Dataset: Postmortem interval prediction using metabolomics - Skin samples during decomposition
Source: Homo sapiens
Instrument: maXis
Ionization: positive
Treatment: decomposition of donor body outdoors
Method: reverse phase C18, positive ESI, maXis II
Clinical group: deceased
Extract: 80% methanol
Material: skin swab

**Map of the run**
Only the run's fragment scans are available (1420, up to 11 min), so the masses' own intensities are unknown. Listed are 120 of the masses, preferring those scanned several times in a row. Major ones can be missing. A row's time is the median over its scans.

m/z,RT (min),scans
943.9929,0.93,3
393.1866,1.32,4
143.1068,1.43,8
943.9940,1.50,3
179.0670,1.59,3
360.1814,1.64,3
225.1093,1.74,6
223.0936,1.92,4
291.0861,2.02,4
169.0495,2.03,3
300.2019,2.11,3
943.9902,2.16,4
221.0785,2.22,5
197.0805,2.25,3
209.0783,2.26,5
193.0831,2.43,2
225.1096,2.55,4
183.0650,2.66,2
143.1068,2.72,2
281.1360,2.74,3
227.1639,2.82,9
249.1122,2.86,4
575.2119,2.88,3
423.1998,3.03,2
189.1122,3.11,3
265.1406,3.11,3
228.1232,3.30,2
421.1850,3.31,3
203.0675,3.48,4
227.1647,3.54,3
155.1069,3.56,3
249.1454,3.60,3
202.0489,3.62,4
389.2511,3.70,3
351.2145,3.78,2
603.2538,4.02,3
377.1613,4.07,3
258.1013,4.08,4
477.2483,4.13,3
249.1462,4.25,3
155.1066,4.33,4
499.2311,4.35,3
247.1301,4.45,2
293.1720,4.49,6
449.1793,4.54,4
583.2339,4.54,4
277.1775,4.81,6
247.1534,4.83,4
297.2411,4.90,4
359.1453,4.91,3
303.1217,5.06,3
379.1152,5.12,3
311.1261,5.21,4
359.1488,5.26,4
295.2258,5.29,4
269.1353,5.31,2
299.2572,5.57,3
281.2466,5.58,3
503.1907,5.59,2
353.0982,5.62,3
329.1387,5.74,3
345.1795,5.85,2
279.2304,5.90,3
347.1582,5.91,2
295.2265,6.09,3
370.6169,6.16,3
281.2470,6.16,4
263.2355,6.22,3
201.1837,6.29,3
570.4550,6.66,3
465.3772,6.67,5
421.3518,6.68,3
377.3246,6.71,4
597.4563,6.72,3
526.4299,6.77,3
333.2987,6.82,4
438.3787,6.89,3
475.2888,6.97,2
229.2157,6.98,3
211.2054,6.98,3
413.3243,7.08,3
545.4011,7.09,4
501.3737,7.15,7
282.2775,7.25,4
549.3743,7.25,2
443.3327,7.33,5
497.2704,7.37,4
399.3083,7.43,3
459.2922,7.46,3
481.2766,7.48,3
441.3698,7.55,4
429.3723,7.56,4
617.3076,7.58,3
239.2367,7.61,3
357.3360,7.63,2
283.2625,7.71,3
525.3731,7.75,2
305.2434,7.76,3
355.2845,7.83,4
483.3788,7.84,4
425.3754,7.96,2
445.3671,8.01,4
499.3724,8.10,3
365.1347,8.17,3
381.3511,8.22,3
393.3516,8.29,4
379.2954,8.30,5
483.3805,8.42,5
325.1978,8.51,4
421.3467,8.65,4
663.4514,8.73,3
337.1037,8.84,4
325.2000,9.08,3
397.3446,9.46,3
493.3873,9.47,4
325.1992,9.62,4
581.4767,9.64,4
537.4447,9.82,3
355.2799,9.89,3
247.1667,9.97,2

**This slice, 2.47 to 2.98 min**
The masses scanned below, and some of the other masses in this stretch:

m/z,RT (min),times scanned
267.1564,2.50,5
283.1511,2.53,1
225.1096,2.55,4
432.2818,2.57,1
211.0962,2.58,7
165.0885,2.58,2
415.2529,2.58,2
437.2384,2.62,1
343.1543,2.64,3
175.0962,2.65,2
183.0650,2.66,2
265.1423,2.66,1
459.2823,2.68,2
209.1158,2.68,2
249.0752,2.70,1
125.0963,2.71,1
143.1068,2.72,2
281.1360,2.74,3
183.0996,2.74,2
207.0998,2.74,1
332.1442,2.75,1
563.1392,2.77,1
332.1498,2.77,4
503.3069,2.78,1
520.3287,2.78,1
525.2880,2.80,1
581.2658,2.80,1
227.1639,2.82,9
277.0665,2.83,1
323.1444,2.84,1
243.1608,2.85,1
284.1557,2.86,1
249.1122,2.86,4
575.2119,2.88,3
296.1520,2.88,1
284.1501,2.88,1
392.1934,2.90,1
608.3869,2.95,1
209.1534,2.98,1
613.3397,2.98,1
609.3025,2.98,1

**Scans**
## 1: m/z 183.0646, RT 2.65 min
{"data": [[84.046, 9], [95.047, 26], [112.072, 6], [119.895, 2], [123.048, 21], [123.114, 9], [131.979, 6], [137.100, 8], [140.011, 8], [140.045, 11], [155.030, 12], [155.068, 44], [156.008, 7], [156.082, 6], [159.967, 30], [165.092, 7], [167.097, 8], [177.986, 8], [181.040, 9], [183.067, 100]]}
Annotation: Ion C9H11O4+, likely [M+H]+ of C9H10O4; structure open.

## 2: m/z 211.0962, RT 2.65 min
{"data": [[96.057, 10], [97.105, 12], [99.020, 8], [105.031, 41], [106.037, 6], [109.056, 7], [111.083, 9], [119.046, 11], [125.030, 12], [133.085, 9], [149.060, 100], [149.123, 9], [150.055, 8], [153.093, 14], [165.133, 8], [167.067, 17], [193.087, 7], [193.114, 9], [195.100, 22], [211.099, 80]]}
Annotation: Ion formula probably C11H15O4+.

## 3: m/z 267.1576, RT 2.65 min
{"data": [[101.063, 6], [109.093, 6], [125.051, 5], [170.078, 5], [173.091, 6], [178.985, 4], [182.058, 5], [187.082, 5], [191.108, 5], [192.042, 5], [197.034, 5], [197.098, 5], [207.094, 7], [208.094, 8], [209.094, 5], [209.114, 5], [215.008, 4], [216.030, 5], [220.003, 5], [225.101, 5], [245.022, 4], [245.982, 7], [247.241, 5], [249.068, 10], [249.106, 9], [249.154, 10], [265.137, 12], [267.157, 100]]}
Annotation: Ion formula probably C15H23O4+. This scan alone may not settle the call.

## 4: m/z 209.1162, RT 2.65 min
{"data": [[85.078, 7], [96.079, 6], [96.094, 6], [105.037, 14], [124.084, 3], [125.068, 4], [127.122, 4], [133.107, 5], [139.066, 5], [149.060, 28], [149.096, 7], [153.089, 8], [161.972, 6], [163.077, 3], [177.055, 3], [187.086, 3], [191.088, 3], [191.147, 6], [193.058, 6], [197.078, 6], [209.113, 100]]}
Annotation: Losses from the precursor: C2H4O2 to 149.096. Low-mass fragments fit 127.122 C7H15N2+, 85.078 C4H9N2+.

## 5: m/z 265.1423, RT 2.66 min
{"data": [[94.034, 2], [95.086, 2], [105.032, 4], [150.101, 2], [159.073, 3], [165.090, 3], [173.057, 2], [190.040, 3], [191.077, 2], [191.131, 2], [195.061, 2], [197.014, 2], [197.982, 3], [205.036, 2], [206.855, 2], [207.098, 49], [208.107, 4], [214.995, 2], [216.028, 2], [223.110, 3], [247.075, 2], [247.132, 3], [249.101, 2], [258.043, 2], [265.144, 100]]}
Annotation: The ion is C15H21O4+. This scan alone may not settle the call.

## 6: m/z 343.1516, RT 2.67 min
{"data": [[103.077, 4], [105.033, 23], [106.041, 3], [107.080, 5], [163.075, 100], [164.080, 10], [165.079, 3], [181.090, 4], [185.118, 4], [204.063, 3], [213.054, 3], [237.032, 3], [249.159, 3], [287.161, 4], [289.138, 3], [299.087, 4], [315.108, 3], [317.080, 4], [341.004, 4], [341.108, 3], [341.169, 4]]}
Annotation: [M+H]+ of C20H22O5; best candidate, uncertain: Di(propylene glycol) dibenzoate, CC(COCC(C)OC(=O)c1ccccc1)OC(=O)c1ccccc1. This scan alone may not settle the call. Confidence 0.50.
Candidates for C20H22O5 [M+H]+, with the chance of each:
- Di(propylene glycol) dibenzoate, CC(COCC(C)OC(=O)c1ccccc1)OC(=O)c1ccccc1 (0.50)
- 2-(2-benzoyloxypropoxy)propyl benzoate, CC(COC(=O)c1ccccc1)OCC(C)OC(=O)c1ccccc1 (0.05)
- something else (0.45)
Annotated peaks:
- 105.033 = C7H5O+
- 163.075 = C10H11O2+

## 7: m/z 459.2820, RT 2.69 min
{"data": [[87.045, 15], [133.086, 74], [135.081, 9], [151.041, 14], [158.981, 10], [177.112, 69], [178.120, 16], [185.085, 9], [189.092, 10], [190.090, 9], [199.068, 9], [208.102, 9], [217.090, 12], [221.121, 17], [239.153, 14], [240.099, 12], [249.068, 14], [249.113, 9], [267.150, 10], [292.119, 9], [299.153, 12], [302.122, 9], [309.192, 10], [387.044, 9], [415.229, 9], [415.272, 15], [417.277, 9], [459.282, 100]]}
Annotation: The ion is C20H43O11+. This scan alone may not settle the call.

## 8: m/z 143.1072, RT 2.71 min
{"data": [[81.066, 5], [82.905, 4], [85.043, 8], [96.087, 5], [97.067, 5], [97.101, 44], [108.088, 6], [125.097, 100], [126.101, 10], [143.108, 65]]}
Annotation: Ion formula probably C8H15O2+. Confidence 0.66.
Annotated peaks:
- 97.101 = C7H13+
- 125.097 = C8H13O+
- 143.108 = C8H15O2+ (precursor)

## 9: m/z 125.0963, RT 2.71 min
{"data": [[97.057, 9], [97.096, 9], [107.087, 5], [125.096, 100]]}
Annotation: The ion is C8H13O+. This scan alone may not settle the call.

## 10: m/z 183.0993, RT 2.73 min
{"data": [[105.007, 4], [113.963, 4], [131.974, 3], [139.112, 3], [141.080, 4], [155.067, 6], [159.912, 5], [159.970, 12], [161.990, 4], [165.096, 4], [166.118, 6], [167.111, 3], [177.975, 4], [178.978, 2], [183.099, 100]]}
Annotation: Ion formula probably C10H15O3+. This scan alone may not settle the call.

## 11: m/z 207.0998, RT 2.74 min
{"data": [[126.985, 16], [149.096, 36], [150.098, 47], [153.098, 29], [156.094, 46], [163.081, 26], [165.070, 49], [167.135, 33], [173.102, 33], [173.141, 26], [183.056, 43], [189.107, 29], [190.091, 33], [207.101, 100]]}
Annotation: Ion formula probably C10H16NaO3+. This scan alone may not settle the call. Much of the strong signal is not assigned to this ion.

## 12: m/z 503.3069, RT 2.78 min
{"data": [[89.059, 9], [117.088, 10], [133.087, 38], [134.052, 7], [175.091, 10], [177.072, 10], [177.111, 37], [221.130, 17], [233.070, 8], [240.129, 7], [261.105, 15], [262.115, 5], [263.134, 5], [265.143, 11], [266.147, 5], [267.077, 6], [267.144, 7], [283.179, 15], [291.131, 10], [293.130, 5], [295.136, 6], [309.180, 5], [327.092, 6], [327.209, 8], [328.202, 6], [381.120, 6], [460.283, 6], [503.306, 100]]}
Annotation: Ion formula probably C22H47O12+. This scan alone may not settle the call.

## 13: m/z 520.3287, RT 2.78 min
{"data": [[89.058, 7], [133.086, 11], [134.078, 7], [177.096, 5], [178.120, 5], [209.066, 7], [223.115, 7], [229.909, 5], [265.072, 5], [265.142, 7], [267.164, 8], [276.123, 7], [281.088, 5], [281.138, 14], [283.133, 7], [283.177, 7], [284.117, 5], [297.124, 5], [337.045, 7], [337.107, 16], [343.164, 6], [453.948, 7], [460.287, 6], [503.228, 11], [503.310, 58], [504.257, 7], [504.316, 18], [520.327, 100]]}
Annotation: [M+NH4]+ of C22H46O12, probably undecaethylene glycol, OCCOCCOCCOCCOCCOCCOCCOCCOCCOCCOCCO. This scan alone may not settle the call. Confidence 0.79.
Candidates for C22H46O12 [M+NH4]+, with the chance of each:
- undecaethylene glycol, OCCOCCOCCOCCOCCOCCOCCOCCOCCOCCOCCO (0.79)
- something else (0.21)
Annotated peaks:
- 133.086 = C6H13O3+ (*CCOCCOCCO)
- 209.066 = C7H13O7+
- 265.142 = C15H21O4+
- 276.123 = C15H18NO4+
- 281.088 = C10H17O9+
- 281.138 = C15H21O5+
- 283.133 = C18H19O3+
- 283.177 = C12H27O7+ (*OCCOCCOCCOCCOCCOCCO)
- 503.310 = C22H47O12+
- 520.327 = C22H50NO12+ (precursor)

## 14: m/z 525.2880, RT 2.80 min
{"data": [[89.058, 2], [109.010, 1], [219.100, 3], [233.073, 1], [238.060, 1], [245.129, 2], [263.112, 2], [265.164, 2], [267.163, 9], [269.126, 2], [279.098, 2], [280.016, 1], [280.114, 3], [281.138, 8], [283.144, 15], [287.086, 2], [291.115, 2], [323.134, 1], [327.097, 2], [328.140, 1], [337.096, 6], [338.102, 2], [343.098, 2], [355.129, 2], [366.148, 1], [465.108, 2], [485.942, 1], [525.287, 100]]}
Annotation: Elutes with scan 13, and the two masses fit one molecule, C22H46O12, as [M+NH4]+ there and [M+Na]+ here. [M+Na]+ of C22H46O12, probably undecaethylene glycol, OCCOCCOCCOCCOCCOCCOCCOCCOCCOCCOCCO. Another ion of the same compound would help confirm this. Confidence 0.76.
Annotated peaks:
- 89.058 = C4H9O2+ (*CCOCCO)
- 265.164 = C12H25O6+ (*CCOCCOCCOCCOCCOCCO)
- 269.126 = C10H21O8+
- 323.134 = C11H24NaO9+
- 525.287 = C22H46NaO12+ (precursor)

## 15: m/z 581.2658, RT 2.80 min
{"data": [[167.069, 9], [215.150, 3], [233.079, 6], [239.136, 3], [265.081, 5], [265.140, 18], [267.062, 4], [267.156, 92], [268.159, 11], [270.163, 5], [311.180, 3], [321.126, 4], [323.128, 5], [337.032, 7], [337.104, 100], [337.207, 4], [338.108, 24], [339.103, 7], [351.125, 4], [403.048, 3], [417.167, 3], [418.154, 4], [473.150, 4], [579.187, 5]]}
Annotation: Ion C31H42NaO9+, likely [M+Na]+ of C31H42O9; structure open. This scan alone may not settle the call. Confidence 0.71.
Annotated peaks:
- 265.140 = C13H22NaO4+
- 267.156 = C13H24NaO4+
- 337.032 = C16H10NaO7+
- 339.103 = C14H20NaO8+

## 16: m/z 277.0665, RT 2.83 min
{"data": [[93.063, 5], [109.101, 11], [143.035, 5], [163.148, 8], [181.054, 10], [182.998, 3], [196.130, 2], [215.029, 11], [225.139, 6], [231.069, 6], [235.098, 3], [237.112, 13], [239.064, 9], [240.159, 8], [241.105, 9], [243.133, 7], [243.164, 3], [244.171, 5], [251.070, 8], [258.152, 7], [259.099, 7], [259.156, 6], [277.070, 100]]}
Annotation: The ion is C12H14NaO6+. Another ion of the same compound would help confirm this.

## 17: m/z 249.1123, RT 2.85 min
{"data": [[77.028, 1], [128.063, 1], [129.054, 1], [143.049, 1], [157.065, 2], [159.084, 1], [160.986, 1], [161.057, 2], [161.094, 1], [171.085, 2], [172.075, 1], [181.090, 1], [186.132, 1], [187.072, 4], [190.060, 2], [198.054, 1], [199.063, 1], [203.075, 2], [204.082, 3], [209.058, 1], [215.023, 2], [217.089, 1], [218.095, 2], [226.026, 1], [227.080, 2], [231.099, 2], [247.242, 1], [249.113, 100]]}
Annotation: Ion formula probably C14H17O4+. This scan alone may not settle the call.

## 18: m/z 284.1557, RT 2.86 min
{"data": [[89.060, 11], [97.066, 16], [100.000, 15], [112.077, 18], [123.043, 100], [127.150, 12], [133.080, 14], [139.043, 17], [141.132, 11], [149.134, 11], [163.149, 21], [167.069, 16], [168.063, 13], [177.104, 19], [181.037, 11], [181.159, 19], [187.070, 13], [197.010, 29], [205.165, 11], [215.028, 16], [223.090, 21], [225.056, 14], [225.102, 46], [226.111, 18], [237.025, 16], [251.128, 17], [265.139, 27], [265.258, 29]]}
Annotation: Low-mass fragments fit 163.149 C12H19+, 112.077 C6H10NO+, 97.066 C6H9O+, 89.060 C4H9O2+.

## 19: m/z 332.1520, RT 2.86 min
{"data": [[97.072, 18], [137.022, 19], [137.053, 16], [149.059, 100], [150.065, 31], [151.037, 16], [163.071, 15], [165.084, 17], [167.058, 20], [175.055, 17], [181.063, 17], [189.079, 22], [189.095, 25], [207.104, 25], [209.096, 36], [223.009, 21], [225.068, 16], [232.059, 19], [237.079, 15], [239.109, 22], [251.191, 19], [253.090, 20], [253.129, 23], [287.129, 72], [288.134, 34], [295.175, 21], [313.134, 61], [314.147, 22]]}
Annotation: Ion formula probably C18H22NO5+. This scan alone may not settle the call. Confidence 0.67.
Annotated peaks:
- 137.022 = C7H5O3+
- 149.059 = C9H9O2+
- 181.063 = C13H9O+
- 209.096 = C15H13O+
- 232.059 = C12H10NO4+
- 239.109 = C16H15O2+
- 287.129 = C17H19O4+

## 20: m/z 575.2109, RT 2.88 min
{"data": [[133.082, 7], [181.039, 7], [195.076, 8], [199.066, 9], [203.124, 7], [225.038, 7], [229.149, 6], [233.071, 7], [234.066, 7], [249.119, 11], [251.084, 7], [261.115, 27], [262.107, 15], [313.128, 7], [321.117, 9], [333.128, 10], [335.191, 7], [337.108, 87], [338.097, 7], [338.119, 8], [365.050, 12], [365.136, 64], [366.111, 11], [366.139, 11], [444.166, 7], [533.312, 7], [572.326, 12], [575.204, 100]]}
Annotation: Ion formula probably C27H36NaO12+. This scan alone may not settle the call. Confidence 0.74.
Annotated peaks:
- 195.076 = C12H12NaO+
- 261.115 = C15H17O4+
- 333.128 = C16H22NaO6+
- 365.136 = C20H22NaO5+
- 575.204 = C27H36NaO12+ (precursor)

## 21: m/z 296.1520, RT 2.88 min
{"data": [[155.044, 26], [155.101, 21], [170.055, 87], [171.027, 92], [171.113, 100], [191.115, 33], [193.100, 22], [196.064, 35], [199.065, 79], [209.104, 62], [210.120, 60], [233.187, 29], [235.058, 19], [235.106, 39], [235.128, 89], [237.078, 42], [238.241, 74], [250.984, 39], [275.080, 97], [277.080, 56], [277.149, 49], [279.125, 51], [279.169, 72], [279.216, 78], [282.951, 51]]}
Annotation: Losses from the precursor: NH3 to 279.125, C3H9N to 237.078.

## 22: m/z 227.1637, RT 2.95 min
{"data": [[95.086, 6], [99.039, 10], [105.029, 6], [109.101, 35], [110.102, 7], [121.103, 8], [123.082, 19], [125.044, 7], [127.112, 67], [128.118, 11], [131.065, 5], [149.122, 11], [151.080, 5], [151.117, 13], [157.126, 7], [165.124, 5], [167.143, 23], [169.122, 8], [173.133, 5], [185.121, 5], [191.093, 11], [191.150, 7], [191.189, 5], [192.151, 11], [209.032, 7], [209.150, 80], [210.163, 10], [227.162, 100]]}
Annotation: Ion formula probably C13H23O3+.

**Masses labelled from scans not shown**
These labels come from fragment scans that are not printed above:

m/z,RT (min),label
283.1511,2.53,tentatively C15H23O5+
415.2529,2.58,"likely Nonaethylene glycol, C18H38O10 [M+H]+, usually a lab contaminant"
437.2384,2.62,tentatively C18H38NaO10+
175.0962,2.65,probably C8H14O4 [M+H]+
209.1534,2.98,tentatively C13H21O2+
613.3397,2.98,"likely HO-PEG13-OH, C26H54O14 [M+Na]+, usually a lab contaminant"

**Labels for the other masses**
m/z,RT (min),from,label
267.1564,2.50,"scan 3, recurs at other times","tentatively C15H23O4+ (perhaps background, or a peak's tail)"
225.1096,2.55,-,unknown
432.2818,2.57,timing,"probably [M+NH4]+ of the molecule that gives 415.2529 (likely Nonaethylene glycol), usually a lab contaminant"
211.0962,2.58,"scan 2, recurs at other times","tentatively C11H15O4+ (perhaps background, or a peak's tail)"
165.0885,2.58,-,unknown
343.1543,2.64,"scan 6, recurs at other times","tentatively Di(propylene glycol) dibenzoate, C20H22O5 [M+H]+, usually a lab contaminant (perhaps background, or a peak's tail)"
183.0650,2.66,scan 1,probably C9H10O4 [M+H]+
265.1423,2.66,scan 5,probably C15H21O4+
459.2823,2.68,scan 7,"probably C20H43O11+, in a PEG-type series, so probably a contaminant"
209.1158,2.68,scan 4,unknown
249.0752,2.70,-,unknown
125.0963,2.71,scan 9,probably C8H13O+
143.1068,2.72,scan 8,tentatively C8H15O2+
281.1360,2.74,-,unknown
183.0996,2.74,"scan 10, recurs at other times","tentatively C10H15O3+ (perhaps background, or a peak's tail)"
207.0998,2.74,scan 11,tentatively C10H16NaO3+ (the spectrum may be mixed)
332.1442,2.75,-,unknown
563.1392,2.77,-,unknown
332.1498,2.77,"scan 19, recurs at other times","tentatively C18H22NO5+ (perhaps background, or a peak's tail)"
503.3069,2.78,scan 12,"tentatively C22H47O12+, in a PEG-type series, so probably a contaminant"
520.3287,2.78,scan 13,"likely undecaethylene glycol, C22H46O12 [M+NH4]+, usually a lab contaminant"
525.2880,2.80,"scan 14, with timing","probably [M+Na]+ of the molecule that gives 520.3287 (likely undecaethylene glycol), usually a lab contaminant"
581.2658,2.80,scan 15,probably C31H42O9 [M+Na]+
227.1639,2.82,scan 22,tentatively C13H23O3+
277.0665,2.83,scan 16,probably C12H14NaO6+
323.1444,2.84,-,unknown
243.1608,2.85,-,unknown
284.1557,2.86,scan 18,unknown
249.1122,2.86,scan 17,tentatively C14H17O4+
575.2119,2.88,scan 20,tentatively C27H36NaO12+
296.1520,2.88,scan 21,unknown
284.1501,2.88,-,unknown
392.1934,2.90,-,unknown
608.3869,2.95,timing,"probably [M+NH4]+ of the molecule that gives 613.3397 (likely HO-PEG13-OH), usually a lab contaminant"
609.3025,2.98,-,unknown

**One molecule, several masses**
- At 2.58 min, 2 masses probably come from one molecule, likely Nonaethylene glycol (C18H38O10), usually a lab contaminant: 415.2529 [M+H]+ and 432.2818 [M+NH4]+.
- At 2.78 min, 2 masses probably come from one molecule, likely undecaethylene glycol (C22H46O12), usually a lab contaminant: 520.3287 [M+NH4]+ and 525.2880 [M+Na]+.
- At 2.98 min, 2 masses probably come from one molecule, likely HO-PEG13-OH (C26H54O14), usually a lab contaminant: 613.3397 [M+Na]+ and 608.3869 [M+NH4]+.